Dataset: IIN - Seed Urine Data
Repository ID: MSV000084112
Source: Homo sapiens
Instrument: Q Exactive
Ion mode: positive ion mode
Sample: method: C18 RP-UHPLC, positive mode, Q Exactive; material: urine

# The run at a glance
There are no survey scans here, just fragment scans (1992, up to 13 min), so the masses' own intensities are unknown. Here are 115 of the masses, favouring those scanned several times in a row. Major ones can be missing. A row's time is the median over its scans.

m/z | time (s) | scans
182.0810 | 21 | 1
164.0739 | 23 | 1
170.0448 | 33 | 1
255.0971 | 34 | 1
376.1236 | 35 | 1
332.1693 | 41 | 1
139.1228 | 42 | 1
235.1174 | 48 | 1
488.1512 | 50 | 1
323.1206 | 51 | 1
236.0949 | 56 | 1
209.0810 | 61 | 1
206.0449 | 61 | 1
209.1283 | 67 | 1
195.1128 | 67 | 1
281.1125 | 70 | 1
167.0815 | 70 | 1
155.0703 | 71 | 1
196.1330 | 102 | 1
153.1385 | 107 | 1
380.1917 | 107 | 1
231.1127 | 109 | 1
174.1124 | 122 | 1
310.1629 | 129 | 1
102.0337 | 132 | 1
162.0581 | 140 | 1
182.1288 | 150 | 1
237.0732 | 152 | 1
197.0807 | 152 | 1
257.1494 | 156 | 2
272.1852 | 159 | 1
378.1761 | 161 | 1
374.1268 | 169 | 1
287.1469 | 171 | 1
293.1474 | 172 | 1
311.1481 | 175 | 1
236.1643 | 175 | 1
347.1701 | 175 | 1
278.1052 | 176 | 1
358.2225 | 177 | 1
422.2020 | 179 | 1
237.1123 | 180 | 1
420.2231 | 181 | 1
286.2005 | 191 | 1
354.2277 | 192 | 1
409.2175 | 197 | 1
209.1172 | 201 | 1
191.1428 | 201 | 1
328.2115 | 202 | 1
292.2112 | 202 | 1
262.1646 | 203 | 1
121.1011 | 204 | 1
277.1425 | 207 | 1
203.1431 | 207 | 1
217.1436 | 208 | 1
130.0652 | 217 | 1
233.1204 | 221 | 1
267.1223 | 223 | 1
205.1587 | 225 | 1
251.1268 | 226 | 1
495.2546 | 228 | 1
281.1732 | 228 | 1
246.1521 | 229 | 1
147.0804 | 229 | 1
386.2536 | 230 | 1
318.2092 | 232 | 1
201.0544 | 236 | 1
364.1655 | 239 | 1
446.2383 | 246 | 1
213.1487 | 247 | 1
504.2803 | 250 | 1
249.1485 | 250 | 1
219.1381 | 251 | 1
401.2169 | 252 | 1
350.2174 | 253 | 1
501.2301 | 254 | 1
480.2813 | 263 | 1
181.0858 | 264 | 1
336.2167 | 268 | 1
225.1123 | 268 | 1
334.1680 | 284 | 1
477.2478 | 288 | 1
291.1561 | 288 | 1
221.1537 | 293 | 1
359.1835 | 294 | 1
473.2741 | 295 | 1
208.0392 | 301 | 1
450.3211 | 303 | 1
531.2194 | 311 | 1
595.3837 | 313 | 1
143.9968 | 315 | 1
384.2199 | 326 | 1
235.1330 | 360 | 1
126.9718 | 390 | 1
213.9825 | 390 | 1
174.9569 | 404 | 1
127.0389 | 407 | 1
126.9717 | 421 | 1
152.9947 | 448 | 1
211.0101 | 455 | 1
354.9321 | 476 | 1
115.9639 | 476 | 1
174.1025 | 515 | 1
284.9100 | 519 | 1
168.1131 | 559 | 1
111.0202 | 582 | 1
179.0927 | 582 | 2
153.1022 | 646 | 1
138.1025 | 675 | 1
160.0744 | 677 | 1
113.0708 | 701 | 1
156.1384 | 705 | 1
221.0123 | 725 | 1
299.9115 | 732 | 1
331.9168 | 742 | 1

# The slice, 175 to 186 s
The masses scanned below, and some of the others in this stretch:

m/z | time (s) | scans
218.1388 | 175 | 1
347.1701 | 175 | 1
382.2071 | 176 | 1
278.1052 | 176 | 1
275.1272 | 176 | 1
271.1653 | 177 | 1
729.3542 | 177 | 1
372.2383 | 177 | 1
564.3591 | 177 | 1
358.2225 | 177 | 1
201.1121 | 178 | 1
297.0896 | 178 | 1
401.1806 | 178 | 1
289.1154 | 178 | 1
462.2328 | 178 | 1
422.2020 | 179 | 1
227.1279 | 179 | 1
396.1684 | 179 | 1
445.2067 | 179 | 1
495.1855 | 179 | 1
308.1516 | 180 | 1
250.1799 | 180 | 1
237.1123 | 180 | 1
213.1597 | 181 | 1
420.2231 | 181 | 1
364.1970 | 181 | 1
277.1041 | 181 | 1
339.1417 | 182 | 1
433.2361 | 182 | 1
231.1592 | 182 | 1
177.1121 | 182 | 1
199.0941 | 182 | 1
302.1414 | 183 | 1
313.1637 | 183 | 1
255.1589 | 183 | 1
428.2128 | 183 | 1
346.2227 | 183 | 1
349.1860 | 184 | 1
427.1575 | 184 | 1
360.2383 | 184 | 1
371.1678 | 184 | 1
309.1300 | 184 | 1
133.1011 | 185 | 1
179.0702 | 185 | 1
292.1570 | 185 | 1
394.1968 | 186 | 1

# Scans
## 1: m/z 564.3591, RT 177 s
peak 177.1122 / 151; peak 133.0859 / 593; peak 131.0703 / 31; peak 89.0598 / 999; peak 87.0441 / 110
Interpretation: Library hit: dodecaethylene glycol; C24H50O13; [M+NH4]+; OCCOCCOCCOCCOCCOCCOCCOCCOCCOCCOCCOCCO.
Peaks:
  m/z 87.0441 C4H7O2+
  m/z 89.0598 C4H9O2+ from *CCOCCO
  m/z 131.0703 C6H11O3+
  m/z 133.0859 C6H13O3+ from *CCOCCOCCO
  m/z 177.1122 C8H17O4+ from *CCOCCOCCOCCO

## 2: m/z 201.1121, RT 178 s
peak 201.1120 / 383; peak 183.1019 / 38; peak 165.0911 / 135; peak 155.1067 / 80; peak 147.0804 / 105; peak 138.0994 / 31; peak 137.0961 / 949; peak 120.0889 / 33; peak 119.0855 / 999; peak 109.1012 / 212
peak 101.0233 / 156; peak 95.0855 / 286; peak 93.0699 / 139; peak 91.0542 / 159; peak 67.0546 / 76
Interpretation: Level 3: related to the [M+H]+ ion of Azelaic acid, O=C(O)CCCCCCCC(=O)O, with +C (+12.0000 Da). Likely C10H16O4, observed as [M+H]+. The scaffold is a hypothesis.
Peaks:
  m/z 67.0546 C5H7+
  m/z 91.0542 C7H7+
  m/z 93.0699 C7H9+
  m/z 95.0855 C7H11+
  m/z 109.1012 C8H13+ (C2H4O4 lost)
  m/z 119.0855 C9H11+
  m/z 137.0961 C9H13O+ (CH2O2 + H2O lost)
  m/z 147.0804 C10H11O+ (3 H2O lost)
  m/z 155.1067 C9H15O2+ (CH2O2 lost)
  m/z 165.0911 C10H13O2+ (2 H2O lost)
  m/z 183.1019 C10H15O3+ (H2O lost)
  m/z 201.1120 precursor

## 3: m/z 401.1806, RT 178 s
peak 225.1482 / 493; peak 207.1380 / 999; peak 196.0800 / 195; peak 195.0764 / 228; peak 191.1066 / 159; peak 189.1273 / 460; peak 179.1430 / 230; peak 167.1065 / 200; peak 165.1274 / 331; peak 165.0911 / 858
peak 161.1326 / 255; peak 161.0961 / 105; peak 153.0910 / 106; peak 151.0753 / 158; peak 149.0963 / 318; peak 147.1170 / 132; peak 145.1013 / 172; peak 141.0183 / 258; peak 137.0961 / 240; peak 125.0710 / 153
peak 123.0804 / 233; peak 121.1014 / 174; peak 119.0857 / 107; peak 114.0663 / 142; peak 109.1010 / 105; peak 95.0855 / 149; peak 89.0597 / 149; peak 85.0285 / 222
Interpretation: Ion C19H29O9+, likely [M+H]+ of C19H28O9; structure open. (p = 0.92).
Peaks:
  m/z 85.0285 C4H5O2+
  m/z 89.0597 C4H9O2+
  m/z 95.0855 C7H11+
  m/z 109.1010 C8H13+
  m/z 119.0857 C9H11+
  m/z 121.1014 C9H13+
  m/z 123.0804 C8H11O+
  m/z 137.0961 C9H13O+
  m/z 141.0183 C6H5O4+
  m/z 145.1013 C11H13+
  m/z 147.1170 C11H15+
  m/z 149.0963 C10H13O+
  m/z 151.0753 C9H11O2+
  m/z 153.0910 C9H13O2+
  m/z 161.0961 C11H13O+
  m/z 161.1326 C12H17+
  m/z 165.0911 C10H13O2+
  m/z 165.1274 C11H17O+
  m/z 167.1065 C10H15O2+
  m/z 179.1430 C12H19O+
  m/z 189.1273 C13H17O+
  m/z 191.1066 C12H15O2+
  m/z 207.1380 C13H19O2+
  m/z 225.1482 C13H21O3+

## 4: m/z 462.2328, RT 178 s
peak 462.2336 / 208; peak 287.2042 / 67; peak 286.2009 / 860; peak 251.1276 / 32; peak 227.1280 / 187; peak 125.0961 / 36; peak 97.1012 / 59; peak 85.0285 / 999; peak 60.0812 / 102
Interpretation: Composition C21H36NO10+; not identified further. (p = 0.99).
Peaks:
  m/z 60.0812 C3H10N+
  m/z 85.0285 C4H5O2+
  m/z 97.1012 C7H13+
  m/z 227.1280 C12H19O4+
  m/z 286.2009 C15H28NO4+
  m/z 462.2336 precursor

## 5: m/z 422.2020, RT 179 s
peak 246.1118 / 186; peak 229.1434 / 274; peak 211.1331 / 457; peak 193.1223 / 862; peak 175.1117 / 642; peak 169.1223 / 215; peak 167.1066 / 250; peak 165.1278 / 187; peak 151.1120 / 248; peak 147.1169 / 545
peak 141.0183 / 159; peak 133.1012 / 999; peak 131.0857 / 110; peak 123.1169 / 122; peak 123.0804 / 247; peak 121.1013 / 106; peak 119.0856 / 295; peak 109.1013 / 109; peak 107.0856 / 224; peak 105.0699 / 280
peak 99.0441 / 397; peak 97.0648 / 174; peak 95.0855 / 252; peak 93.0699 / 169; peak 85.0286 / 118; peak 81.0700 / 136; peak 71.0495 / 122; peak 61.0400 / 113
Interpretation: Ion C18H32NO10+, likely [M+NH4]+ of C18H28O10; structure open. (p = 0.79).
Peaks:
  m/z 71.0495 C4H7O+
  m/z 81.0700 C6H9+
  m/z 85.0286 C4H5O2+
  m/z 93.0699 C7H9+
  m/z 95.0855 C7H11+
  m/z 97.0648 C6H9O+
  m/z 99.0441 C5H7O2+
  m/z 105.0699 C8H9+
  m/z 107.0856 C8H11+
  m/z 109.1013 C8H13+
  m/z 119.0856 C9H11+
  m/z 121.1013 C9H13+
  m/z 123.0804 C8H11O+
  m/z 123.1169 C9H15+
  m/z 131.0857 C10H11+
  m/z 133.1012 C10H13+
  m/z 141.0183 C6H5O4+
  m/z 147.1169 C11H15+
  m/z 151.1120 C10H15O+
  m/z 165.1278 C11H17O+
  m/z 167.1066 C10H15O2+
  m/z 169.1223 C10H17O2+
  m/z 175.1117 C12H15O+
  m/z 193.1223 C12H17O2+
  m/z 211.1331 C12H19O3+
  m/z 229.1434 C12H21O4+

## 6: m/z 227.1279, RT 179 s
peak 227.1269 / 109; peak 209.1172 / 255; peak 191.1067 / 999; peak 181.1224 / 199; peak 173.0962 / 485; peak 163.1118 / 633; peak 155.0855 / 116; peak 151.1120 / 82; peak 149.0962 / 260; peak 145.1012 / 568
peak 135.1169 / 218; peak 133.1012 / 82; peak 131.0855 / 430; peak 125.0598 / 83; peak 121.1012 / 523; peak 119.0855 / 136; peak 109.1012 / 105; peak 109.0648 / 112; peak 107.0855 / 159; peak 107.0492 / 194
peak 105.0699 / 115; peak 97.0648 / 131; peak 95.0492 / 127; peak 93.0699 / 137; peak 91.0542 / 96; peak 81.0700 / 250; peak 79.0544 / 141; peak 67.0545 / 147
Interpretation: Composition C12H19O4+; not identified further. Possibly formed in the source. (p = 1.00).
Peaks:
  m/z 67.0545 C5H7+
  m/z 79.0544 C6H7+
  m/z 81.0700 C6H9+
  m/z 91.0542 C7H7+
  m/z 93.0699 C7H9+
  m/z 95.0492 C6H7O+
  m/z 97.0648 C6H9O+
  m/z 105.0699 C8H9+
  m/z 107.0492 C7H7O+
  m/z 107.0855 C8H11+
  m/z 109.0648 C7H9O+
  m/z 109.1012 C8H13+
  m/z 119.0855 C9H11+
  m/z 121.1012 C9H13+
  m/z 125.0598 C7H9O2+
  m/z 131.0855 C10H11+
  m/z 133.1012 C10H13+ (C2H6O4 lost)
  m/z 135.1169 C10H15+ (C2H4O4 lost)
  m/z 145.1012 C11H13+
  m/z 149.0962 C10H13O+ (C2H6O3 lost)
  m/z 151.1120 C10H15O+ (C2H4O3 lost)
  m/z 155.0855 C12H11+
  m/z 163.1118 C11H15O+ (CH2O2 + H2O lost)
  m/z 173.0962 C12H13O+ (3 H2O lost)
  m/z 181.1224 C11H17O2+ (CH2O2 lost)
  m/z 191.1067 C12H15O2+ (2 H2O lost)
  m/z 209.1172 C12H17O3+ (H2O lost)
  m/z 227.1269 precursor

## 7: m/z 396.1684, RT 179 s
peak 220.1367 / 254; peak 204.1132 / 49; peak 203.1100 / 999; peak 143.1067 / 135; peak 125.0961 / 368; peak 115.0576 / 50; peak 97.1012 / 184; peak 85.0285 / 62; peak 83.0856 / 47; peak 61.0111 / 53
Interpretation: Ion formula probably C16H30NO8S+. (p = 0.78).
Peaks:
  m/z 61.0111 C2H5S+
  m/z 83.0856 C6H11+
  m/z 85.0285 C4H5O2+
  m/z 97.1012 C7H13+
  m/z 115.0576 C6H11S+
  m/z 125.0961 C8H13O+
  m/z 143.1067 C8H15O2+
  m/z 203.1100 C10H19O2S+
  m/z 220.1367 C10H22NO2S+

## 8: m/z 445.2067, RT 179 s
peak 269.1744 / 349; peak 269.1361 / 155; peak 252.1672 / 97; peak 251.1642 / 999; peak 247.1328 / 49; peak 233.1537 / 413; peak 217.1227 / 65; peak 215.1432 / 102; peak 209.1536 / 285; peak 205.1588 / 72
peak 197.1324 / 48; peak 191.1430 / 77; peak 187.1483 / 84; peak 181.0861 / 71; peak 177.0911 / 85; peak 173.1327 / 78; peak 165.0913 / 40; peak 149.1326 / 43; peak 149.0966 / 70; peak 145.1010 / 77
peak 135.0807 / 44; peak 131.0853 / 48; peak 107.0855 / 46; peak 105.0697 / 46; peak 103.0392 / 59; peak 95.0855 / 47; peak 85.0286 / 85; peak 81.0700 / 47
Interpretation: Ion C21H33O10+, likely [M+H]+ of C21H32O10; structure open. (p = 0.93).
Peaks:
  m/z 81.0700 C6H9+
  m/z 85.0286 C4H5O2+
  m/z 95.0855 C7H11+
  m/z 103.0392 C4H7O3+
  m/z 105.0697 C8H9+
  m/z 107.0855 C8H11+
  m/z 131.0853 C10H11+
  m/z 135.0807 C9H11O+
  m/z 145.1010 C11H13+
  m/z 149.0966 C10H13O+
  m/z 149.1326 C11H17+
  m/z 165.0913 C10H13O2+
  m/z 173.1327 C13H17+
  m/z 177.0911 C11H13O2+
  m/z 181.0861 C10H13O3+
  m/z 187.1483 C14H19+
  m/z 191.1430 C13H19O+
  m/z 197.1324 C15H17+
  m/z 205.1588 C14H21O+
  m/z 209.1536 C13H21O2+
  m/z 215.1432 C15H19O+
  m/z 217.1227 C14H17O2+
  m/z 233.1537 C15H21O2+
  m/z 247.1328 C15H19O3+
  m/z 251.1642 C15H23O3+
  m/z 269.1744 C15H25O4+

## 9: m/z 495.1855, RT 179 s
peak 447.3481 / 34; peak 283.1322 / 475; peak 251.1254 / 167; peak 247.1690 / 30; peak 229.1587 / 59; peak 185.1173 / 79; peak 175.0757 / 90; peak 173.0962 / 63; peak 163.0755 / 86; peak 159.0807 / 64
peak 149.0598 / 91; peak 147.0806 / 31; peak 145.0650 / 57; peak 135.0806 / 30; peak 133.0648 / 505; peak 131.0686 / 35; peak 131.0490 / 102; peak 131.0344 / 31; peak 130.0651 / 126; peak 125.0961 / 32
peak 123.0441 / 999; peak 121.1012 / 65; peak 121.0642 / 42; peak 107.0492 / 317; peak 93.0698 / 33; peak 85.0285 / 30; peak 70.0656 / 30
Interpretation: Ion C24H31O11+, likely [M+H]+ of C24H30O11; structure open. (p = 0.97). Likely class: Lignan glycosides.
Peaks:
  m/z 107.0492 C7H7O+
  m/z 121.0642 C8H9O+
  m/z 121.1012 C9H13+
  m/z 123.0441 C7H7O2+
  m/z 131.0490 C9H7O+
  m/z 133.0648 C9H9O+
  m/z 145.0650 C10H9O+
  m/z 149.0598 C9H9O2+
  m/z 159.0807 C11H11O+
  m/z 163.0755 C10H11O2+
  m/z 173.0962 C12H13O+
  m/z 175.0757 C11H11O2+
  m/z 185.1173 C10H17O3+
  m/z 229.1587 C16H21O+
  m/z 283.1322 C18H19O3+

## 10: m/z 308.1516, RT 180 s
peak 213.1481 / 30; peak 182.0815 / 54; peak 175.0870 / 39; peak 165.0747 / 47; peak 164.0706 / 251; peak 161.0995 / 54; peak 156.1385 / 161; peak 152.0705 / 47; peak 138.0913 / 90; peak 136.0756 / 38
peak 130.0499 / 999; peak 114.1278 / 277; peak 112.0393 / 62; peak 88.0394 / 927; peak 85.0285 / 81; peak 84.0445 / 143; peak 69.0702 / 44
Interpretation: Ion C16H22NO5+, likely [M+H]+ of C16H21NO5; structure open. (p = 0.72).
Peaks:
  m/z 69.0702 C5H9+
  m/z 84.0445 C4H6NO+
  m/z 85.0285 C4H5O2+
  m/z 88.0394 C3H6NO2+
  m/z 112.0393 C5H6NO2+
  m/z 114.1278 C7H16N+
  m/z 130.0499 C5H8NO3+
  m/z 138.0913 C8H12NO+
  m/z 152.0705 C8H10NO2+
  m/z 156.1385 C9H18NO+
  m/z 164.0706 C9H10NO2+
  m/z 182.0815 C9H12NO3+

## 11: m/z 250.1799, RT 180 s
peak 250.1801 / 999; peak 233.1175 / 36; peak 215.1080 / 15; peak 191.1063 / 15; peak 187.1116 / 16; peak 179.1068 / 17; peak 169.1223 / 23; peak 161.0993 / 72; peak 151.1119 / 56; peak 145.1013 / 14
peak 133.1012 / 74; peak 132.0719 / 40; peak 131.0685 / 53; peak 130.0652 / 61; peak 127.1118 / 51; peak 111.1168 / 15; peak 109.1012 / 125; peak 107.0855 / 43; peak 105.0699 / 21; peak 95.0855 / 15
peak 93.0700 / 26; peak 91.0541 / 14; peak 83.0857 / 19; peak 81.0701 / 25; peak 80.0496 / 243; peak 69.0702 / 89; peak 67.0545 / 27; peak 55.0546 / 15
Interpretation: Ion C15H24NO2+, likely [M]+ of C15H24NO2; structure open. (p = 0.78).
Candidates for C15H24NO2 [M]+, with the chance of each:
  10-pyridin-1-ium-1-yldecanoic acid, O=C(O)CCCCCCCCC[n+]1ccccc1 (49%)
  something else (51%)
Peaks:
  m/z 55.0546 C4H7+
  m/z 67.0545 C5H7+
  m/z 69.0702 C5H9+
  m/z 80.0496 C5H6N+
  m/z 81.0701 C6H9+
  m/z 83.0857 C6H11+
  m/z 91.0541 C7H7+
  m/z 93.0700 C7H9+
  m/z 95.0855 C7H11+
  m/z 105.0699 C8H9+
  m/z 107.0855 C8H11+
  m/z 109.1012 C8H13+
  m/z 111.1168 C8H15+
  m/z 127.1118 C8H15O+
  m/z 130.0652 C9H8N+
  m/z 133.1012 C10H13+
  m/z 145.1013 C11H13+
  m/z 151.1119 C10H15O+ (C5H9NO lost)
  m/z 169.1223 C10H17O2+ (C5H7N lost)
  m/z 179.1068 C11H15O2+ (C4H9N lost)
  m/z 187.1116 C13H15O+
  m/z 191.1063 C12H15O2+ (C3H9N lost)
  m/z 250.1801 precursor

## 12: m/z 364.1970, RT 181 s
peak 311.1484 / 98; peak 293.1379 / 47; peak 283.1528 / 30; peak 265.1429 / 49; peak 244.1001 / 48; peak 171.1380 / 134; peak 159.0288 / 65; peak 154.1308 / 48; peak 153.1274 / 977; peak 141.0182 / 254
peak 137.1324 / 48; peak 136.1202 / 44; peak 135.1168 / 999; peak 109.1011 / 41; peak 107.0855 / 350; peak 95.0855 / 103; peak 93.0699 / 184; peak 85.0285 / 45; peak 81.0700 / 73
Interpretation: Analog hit: 2-(hydroxymethyl)-6-(6-hydroxy-6-methyl-3-propan-2-ylcyclohex-3-en-1-yl)oxyoxane-3,4,5-triol | CC(C)C1=CCC(C)(O)C(OC2OC(CO)C(O)C(O)C2O)C1 | [M+NH4]+ | delta +13.9793 | +O -H2. That gives C16H26O8 ([M+NH4]+). The link is tentative.
Peaks:
  m/z 81.0700 C6H9+
  m/z 85.0285 C4H5O2+
  m/z 93.0699 C7H9+
  m/z 95.0855 C7H11+
  m/z 107.0855 C8H11+
  m/z 109.1011 C8H13+
  m/z 135.1168 C10H15+
  m/z 141.0182 C6H5O4+
  m/z 153.1274 C10H17O+
  m/z 159.0288 C6H7O5+
  m/z 171.1380 C10H19O2+

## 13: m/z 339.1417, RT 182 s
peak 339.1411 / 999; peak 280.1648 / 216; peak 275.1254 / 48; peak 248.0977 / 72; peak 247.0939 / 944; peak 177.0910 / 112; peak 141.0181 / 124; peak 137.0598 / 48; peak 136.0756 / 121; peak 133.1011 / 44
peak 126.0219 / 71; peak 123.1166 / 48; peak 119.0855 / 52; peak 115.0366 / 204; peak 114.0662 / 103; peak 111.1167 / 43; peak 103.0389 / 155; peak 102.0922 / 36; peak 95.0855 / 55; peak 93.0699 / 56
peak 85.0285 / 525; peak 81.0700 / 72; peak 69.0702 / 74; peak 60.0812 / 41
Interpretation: Ion C15H24NaO7+, likely [M+Na]+ of C15H24O7; structure open. (p = 0.86).
Peaks:
  m/z 69.0702 C5H9+
  m/z 81.0700 C6H9+
  m/z 85.0285 C4H5O2+
  m/z 93.0699 C7H9+
  m/z 95.0855 C7H11+
  m/z 103.0389 C4H7O3+
  m/z 111.1167 C8H15+
  m/z 115.0366 C3H8NaO3+
  m/z 119.0855 C9H11+
  m/z 123.1166 C9H15+
  m/z 133.1011 C10H13+
  m/z 137.0598 C8H9O2+
  m/z 141.0181 C6H5O4+
  m/z 177.0910 C11H13O2+
  m/z 247.0939 C12H16NaO4+ (C3H8O3 lost)
  m/z 275.1254 C14H20NaO4+ (CH2O2 + H2O lost)
  m/z 339.1411 precursor

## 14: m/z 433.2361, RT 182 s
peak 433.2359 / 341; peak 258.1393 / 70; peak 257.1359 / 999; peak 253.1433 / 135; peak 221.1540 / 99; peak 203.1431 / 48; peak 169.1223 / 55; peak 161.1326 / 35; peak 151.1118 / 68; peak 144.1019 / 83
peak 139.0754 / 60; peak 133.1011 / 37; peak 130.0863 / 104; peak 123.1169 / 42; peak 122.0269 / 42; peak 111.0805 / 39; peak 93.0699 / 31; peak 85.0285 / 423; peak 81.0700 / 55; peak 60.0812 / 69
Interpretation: Ion C20H37N2O6S+, likely [M+H]+ of C20H36N2O6S; structure open. This scan alone may not settle the call. (p = 0.86).
Candidates for C20H36N2O6S [M+H]+, with the chance of each:
  CCCCCC=CC(CC(=O)OC(CC(=O)[O-])C[N+](C)(C)C)SCC(N)C(=O)O (in silico) (12%)
  CCCCCC=CC(CC(=O)OC(CCC(=O)[O-])[N+](C)(C)C)SCC(N)C(=O)O (in silico) (3%)
  something else (85%)
Peaks:
  m/z 60.0812 C3H10N+
  m/z 81.0700 C6H9+
  m/z 85.0285 C4H5O2+
  m/z 122.0269 C3H8NO2S+
  m/z 123.1169 C9H15+
  m/z 130.0863 C6H12NO2+
  m/z 139.0754 C8H11O2+
  m/z 144.1019 C7H14NO2+
  m/z 151.1118 C10H15O+
  m/z 169.1223 C10H17O2+
  m/z 203.1431 C14H19O+
  m/z 221.1540 C14H21O2+
  m/z 253.1433 C14H21O4+
  m/z 257.1359 C17H21S+
  m/z 433.2359 precursor

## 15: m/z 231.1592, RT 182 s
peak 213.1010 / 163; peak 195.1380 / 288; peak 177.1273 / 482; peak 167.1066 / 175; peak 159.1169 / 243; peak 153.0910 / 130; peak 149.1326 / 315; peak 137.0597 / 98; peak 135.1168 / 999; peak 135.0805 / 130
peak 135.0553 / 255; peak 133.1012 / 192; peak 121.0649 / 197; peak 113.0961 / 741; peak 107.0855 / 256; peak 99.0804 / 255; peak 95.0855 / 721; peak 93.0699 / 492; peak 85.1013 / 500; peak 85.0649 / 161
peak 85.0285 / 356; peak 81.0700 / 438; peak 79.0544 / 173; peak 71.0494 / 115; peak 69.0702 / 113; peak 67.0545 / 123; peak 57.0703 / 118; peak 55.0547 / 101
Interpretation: Ion C12H23O4+, likely [M+H]+ of C12H22O4; structure open. (p = 0.98).
Peaks:
  m/z 55.0547 C4H7+
  m/z 57.0703 C4H9+
  m/z 67.0545 C5H7+
  m/z 69.0702 C5H9+
  m/z 71.0494 C4H7O+
  m/z 79.0544 C6H7+
  m/z 81.0700 C6H9+
  m/z 85.0285 C4H5O2+
  m/z 85.0649 C5H9O+
  m/z 85.1013 C6H13+
  m/z 93.0699 C7H9+
  m/z 95.0855 C7H11+
  m/z 99.0804 C6H11O+
  m/z 107.0855 C8H11+
  m/z 113.0961 C7H13O+
  m/z 121.0649 C8H9O+
  m/z 133.1012 C10H13+
  m/z 135.0805 C9H11O+
  m/z 135.1168 C10H15+
  m/z 149.1326 C11H17+
  m/z 153.0910 C9H13O2+
  m/z 159.1169 C12H15+
  m/z 167.1066 C10H15O2+
  m/z 177.1273 C12H17O+ (3 H2O lost)
  m/z 195.1380 C12H19O2+ (2 H2O lost)

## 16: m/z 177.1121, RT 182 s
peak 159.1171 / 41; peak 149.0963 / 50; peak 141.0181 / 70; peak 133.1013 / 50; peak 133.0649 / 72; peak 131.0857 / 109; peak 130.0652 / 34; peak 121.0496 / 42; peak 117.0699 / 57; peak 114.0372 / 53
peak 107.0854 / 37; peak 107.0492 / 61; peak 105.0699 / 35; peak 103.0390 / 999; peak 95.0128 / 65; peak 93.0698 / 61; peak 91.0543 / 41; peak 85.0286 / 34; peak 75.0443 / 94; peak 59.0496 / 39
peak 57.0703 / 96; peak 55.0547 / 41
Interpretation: Ion C8H17O4+, likely [M+H]+ of C8H16O4; structure open. (p = 0.92).
Peaks:
  m/z 55.0547 C4H7+
  m/z 57.0703 C4H9+
  m/z 75.0443 C3H7O2+
  m/z 91.0543 C7H7+
  m/z 93.0698 C7H9+
  m/z 103.0390 C4H7O3+ (C4H10O lost)
  m/z 107.0492 C7H7O+
  m/z 121.0496 C4H9O4+ (C4H8 lost)

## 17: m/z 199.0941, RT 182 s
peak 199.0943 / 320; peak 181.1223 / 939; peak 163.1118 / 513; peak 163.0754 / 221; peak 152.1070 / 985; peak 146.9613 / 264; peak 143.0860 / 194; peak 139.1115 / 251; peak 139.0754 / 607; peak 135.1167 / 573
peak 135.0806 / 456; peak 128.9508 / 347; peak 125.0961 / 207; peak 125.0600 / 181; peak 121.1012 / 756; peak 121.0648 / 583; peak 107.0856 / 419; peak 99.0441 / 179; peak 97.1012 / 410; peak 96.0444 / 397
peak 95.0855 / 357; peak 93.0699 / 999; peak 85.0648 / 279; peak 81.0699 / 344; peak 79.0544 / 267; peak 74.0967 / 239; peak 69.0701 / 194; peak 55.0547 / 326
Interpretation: Composition C8H16NaO4+; not identified further. This ion alone may not settle the call.

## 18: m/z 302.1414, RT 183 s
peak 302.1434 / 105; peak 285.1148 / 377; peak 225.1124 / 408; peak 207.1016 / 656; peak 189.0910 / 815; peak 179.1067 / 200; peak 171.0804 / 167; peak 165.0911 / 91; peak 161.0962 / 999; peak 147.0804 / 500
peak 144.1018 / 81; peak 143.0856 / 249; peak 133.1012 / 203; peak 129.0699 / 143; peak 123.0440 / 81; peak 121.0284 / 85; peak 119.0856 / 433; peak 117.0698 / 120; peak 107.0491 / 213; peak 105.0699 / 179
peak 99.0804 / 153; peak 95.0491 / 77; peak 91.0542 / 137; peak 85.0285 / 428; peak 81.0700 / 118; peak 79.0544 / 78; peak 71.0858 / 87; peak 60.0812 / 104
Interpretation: Composition C14H24NO4S+; not identified further. (p = 0.92).
Peaks:
  m/z 71.0858 C5H11+
  m/z 79.0544 C6H7+
  m/z 81.0700 C6H9+
  m/z 85.0285 C4H5O2+
  m/z 91.0542 C7H7+
  m/z 95.0491 C6H7O+
  m/z 99.0804 C6H11O+
  m/z 105.0699 C8H9+
  m/z 107.0491 C7H7O+
  m/z 117.0698 C9H9+
  m/z 119.0856 C9H11+
  m/z 121.0284 C7H5O2+
  m/z 123.0440 C7H7O2+
  m/z 129.0699 C10H9+
  m/z 133.1012 C10H13+
  m/z 143.0856 C11H11+
  m/z 147.0804 C10H11O+
  m/z 161.0962 C11H13O+
  m/z 165.0911 C10H13O2+
  m/z 171.0804 C12H11O+
  m/z 179.1067 C11H15O2+
  m/z 189.0910 C12H13O2+
  m/z 207.1016 C12H15O3+
  m/z 225.1124 C12H17O4+ (C2H7NS lost)
  m/z 285.1148 C14H21O4S+ (NH3 lost)
  m/z 302.1434 precursor

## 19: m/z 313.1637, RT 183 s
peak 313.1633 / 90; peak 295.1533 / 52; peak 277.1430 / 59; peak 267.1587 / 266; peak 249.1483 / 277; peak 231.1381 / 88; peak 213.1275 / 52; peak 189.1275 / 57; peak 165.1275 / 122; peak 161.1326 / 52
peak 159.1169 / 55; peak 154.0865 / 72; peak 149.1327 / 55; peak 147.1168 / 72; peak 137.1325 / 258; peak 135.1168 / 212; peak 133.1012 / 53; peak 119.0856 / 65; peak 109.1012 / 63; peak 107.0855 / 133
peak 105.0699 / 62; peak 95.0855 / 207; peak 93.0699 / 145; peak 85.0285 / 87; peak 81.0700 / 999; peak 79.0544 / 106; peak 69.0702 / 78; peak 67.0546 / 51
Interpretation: Composition C16H25O6+; not identified further. (p = 1.00).
Peaks:
  m/z 67.0546 C5H7+
  m/z 69.0702 C5H9+
  m/z 79.0544 C6H7+
  m/z 81.0700 C6H9+
  m/z 85.0285 C4H5O2+
  m/z 93.0699 C7H9+
  m/z 95.0855 C7H11+
  m/z 105.0699 C8H9+
  m/z 107.0855 C8H11+
  m/z 109.1012 C8H13+
  m/z 119.0856 C9H11+
  m/z 133.1012 C10H13+
  m/z 135.1168 C10H15+
  m/z 137.1325 C10H17+
  m/z 147.1168 C11H15+
  m/z 149.1327 C11H17+
  m/z 159.1169 C12H15+
  m/z 161.1326 C12H17+
  m/z 165.1275 C11H17O+
  m/z 189.1275 C13H17O+
  m/z 213.1275 C15H17O+
  m/z 231.1381 C15H19O2+
  m/z 249.1483 C15H21O3+ (CH2O2 + H2O lost)
  m/z 267.1587 C15H23O4+ (CH2O2 lost)
  m/z 277.1430 C16H21O4+ (2 H2O lost)
  m/z 295.1533 C16H23O5+ (H2O lost)
  m/z 313.1633 precursor

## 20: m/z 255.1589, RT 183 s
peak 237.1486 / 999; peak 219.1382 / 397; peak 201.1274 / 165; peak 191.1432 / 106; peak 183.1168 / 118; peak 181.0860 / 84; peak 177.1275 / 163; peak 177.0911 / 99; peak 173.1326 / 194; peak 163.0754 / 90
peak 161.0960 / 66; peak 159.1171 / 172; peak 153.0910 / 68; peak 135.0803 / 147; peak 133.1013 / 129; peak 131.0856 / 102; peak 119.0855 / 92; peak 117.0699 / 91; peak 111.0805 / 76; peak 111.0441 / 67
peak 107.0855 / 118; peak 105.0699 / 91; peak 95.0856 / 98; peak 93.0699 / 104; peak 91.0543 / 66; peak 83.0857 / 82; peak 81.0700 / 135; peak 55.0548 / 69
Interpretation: Ion C14H23O4+, likely [M+H]+ of C14H22O4; structure open. (p = 0.91).
Peaks:
  m/z 55.0548 C4H7+
  m/z 81.0700 C6H9+
  m/z 83.0857 C6H11+
  m/z 91.0543 C7H7+
  m/z 93.0699 C7H9+
  m/z 95.0856 C7H11+
  m/z 105.0699 C8H9+
  m/z 107.0855 C8H11+
  m/z 111.0441 C6H7O2+
  m/z 111.0805 C7H11O+
  m/z 117.0699 C9H9+
  m/z 119.0855 C9H11+
  m/z 131.0856 C10H11+
  m/z 133.1013 C10H13+
  m/z 135.0803 C9H11O+
  m/z 153.0910 C9H13O2+
  m/z 159.1171 C12H15+
  m/z 161.0960 C11H13O+
  m/z 173.1326 C13H17+
  m/z 177.0911 C11H13O2+
  m/z 177.1275 C12H17O+ (C2H6O3 lost)
  m/z 181.0860 C10H13O3+ (C4H10O lost)
  m/z 183.1168 C14H15+
  m/z 191.1432 C13H19O+ (CH2O2 + H2O lost)
  m/z 201.1274 C14H17O+ (3 H2O lost)
  m/z 219.1382 C14H19O2+ (2 H2O lost)
  m/z 237.1486 C14H21O3+ (H2O lost)

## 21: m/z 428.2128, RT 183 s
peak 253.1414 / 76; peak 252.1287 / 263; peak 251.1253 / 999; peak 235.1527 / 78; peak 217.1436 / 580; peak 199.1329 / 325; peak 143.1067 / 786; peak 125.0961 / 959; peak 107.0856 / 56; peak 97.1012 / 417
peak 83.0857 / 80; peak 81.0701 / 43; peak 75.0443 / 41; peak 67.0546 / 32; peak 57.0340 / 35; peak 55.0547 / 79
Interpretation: Ion C17H34NO11+, likely [M+NH4]+ of C17H30O11; structure open. (p = 0.99). Likely class: Fatty Acyls.
Peaks:
  m/z 55.0547 C4H7+
  m/z 75.0443 C3H7O2+
  m/z 81.0701 C6H9+
  m/z 83.0857 C6H11+
  m/z 97.1012 C7H13+
  m/z 107.0856 C8H11+
  m/z 125.0961 C8H13O+
  m/z 143.1067 C8H15O2+
  m/z 199.1329 C11H19O3+
  m/z 217.1436 C11H21O4+

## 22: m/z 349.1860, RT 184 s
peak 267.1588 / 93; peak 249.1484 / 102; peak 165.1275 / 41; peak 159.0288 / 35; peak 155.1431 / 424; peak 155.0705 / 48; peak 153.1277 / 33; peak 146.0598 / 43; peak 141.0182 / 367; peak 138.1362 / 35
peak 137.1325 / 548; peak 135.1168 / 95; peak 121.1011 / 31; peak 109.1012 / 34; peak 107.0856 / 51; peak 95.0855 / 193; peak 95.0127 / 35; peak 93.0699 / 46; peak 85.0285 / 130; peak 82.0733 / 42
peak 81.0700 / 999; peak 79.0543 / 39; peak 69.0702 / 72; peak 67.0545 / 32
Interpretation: Ion C16H29O8+, likely [M+H]+ of C16H28O8; structure open. (p = 0.84).
Peaks:
  m/z 69.0702 C5H9+
  m/z 81.0700 C6H9+
  m/z 85.0285 C4H5O2+
  m/z 93.0699 C7H9+
  m/z 95.0855 C7H11+
  m/z 107.0856 C8H11+
  m/z 135.1168 C10H15+
  m/z 137.1325 C10H17+
  m/z 141.0182 C6H5O4+
  m/z 155.0705 C8H11O3+
  m/z 155.1431 C10H19O+
  m/z 165.1275 C11H17O+
  m/z 249.1484 C15H21O3+
  m/z 267.1588 C15H23O4+

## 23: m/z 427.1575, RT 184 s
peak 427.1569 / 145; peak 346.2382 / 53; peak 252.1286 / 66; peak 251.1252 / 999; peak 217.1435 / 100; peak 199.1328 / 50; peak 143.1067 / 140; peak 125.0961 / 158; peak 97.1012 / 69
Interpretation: Appears at about the same time as scan 5, and the two masses fit one molecule, C18H28O10, as [M+NH4]+ there and [M+Na]+ here. That would make the ion C18H28NaO10+.
Peaks:
  m/z 97.1012 C7H13+
  m/z 125.0961 C8H13O+
  m/z 143.1067 C8H15O2+
  m/z 199.1328 C11H19O3+
  m/z 217.1435 C11H21O4+
  m/z 251.1252 C12H20NaO4+
  m/z 427.1569 precursor

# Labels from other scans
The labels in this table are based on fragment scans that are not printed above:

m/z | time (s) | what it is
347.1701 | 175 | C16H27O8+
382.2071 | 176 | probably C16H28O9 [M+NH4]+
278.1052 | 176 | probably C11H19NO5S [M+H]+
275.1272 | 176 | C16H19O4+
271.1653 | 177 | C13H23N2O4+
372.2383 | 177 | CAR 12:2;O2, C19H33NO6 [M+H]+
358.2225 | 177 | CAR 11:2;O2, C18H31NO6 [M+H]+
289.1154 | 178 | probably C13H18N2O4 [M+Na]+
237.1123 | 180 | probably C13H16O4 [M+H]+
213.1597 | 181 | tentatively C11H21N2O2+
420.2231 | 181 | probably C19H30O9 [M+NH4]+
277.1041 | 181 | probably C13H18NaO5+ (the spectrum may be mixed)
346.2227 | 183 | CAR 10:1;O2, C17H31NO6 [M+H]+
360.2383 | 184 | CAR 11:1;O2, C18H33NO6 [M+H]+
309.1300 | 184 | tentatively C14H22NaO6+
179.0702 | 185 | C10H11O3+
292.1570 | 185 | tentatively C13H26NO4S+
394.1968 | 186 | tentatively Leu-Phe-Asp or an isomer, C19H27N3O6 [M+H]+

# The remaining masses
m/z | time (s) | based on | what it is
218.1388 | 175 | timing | probably [M+NH4]+ of the molecule that gives 201.1121 (C10H16O4)
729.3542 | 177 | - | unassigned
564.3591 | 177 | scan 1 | putatively dodecaethylene glycol, C24H50O13 [M+NH4]+, usually a lab contaminant
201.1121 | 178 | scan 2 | probably C10H16O4 [M+H]+
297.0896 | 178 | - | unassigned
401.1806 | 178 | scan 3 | probably C19H28O9 [M+H]+
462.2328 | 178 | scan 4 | C21H36NO10+
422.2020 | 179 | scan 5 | probably C18H28O10 [M+NH4]+
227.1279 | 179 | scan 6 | C12H19O4+
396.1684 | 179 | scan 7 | tentatively C16H30NO8S+
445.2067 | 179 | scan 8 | probably C21H32O10 [M+H]+
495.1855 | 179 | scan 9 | probably C24H30O11 [M+H]+
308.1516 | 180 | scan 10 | probably C16H21NO5 [M+H]+
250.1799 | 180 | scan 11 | probably C15H24NO2 [M]+
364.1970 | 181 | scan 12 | probably C16H26O8 [M+NH4]+
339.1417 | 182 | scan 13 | probably C15H24O7 [M+Na]+
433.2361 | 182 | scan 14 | probably C20H36N2O6S [M+H]+
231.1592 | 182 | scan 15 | probably C12H22O4 [M+H]+
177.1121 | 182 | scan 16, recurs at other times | probably C8H16O4 [M+H]+ (perhaps background, or a peak's tail)
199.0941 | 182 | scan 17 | probably C8H16NaO4+
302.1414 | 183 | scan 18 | C14H24NO4S+
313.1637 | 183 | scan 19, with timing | probably [M+H-2H2O]+ of the molecule that gives 349.1860 (C16H28O8)
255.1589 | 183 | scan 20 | probably C14H22O4 [M+H]+
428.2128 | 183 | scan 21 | probably C17H30O11 [M+NH4]+
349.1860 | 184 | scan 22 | probably C16H28O8 [M+H]+
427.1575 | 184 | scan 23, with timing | probably [M+Na]+ of the molecule that gives 422.2020 (C18H28O10)
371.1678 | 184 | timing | probably [M+Na]+ of the molecule that gives 349.1860 (C16H28O8)
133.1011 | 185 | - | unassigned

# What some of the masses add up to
- At 178 s, 2 masses probably come from one molecule, C10H16O4: 201.1121 [M+H]+ and 218.1388 [M+NH4]+.
- At 179 s, 2 masses probably come from one molecule, C18H28O10: 422.2020 [M+NH4]+ and 427.1575 [M+Na]+.
- At 184 s, 3 masses probably come from one molecule, C16H28O8: 349.1860 [M+H]+, 371.1678 [M+Na]+ and 313.1637 [M+H-2H2O]+.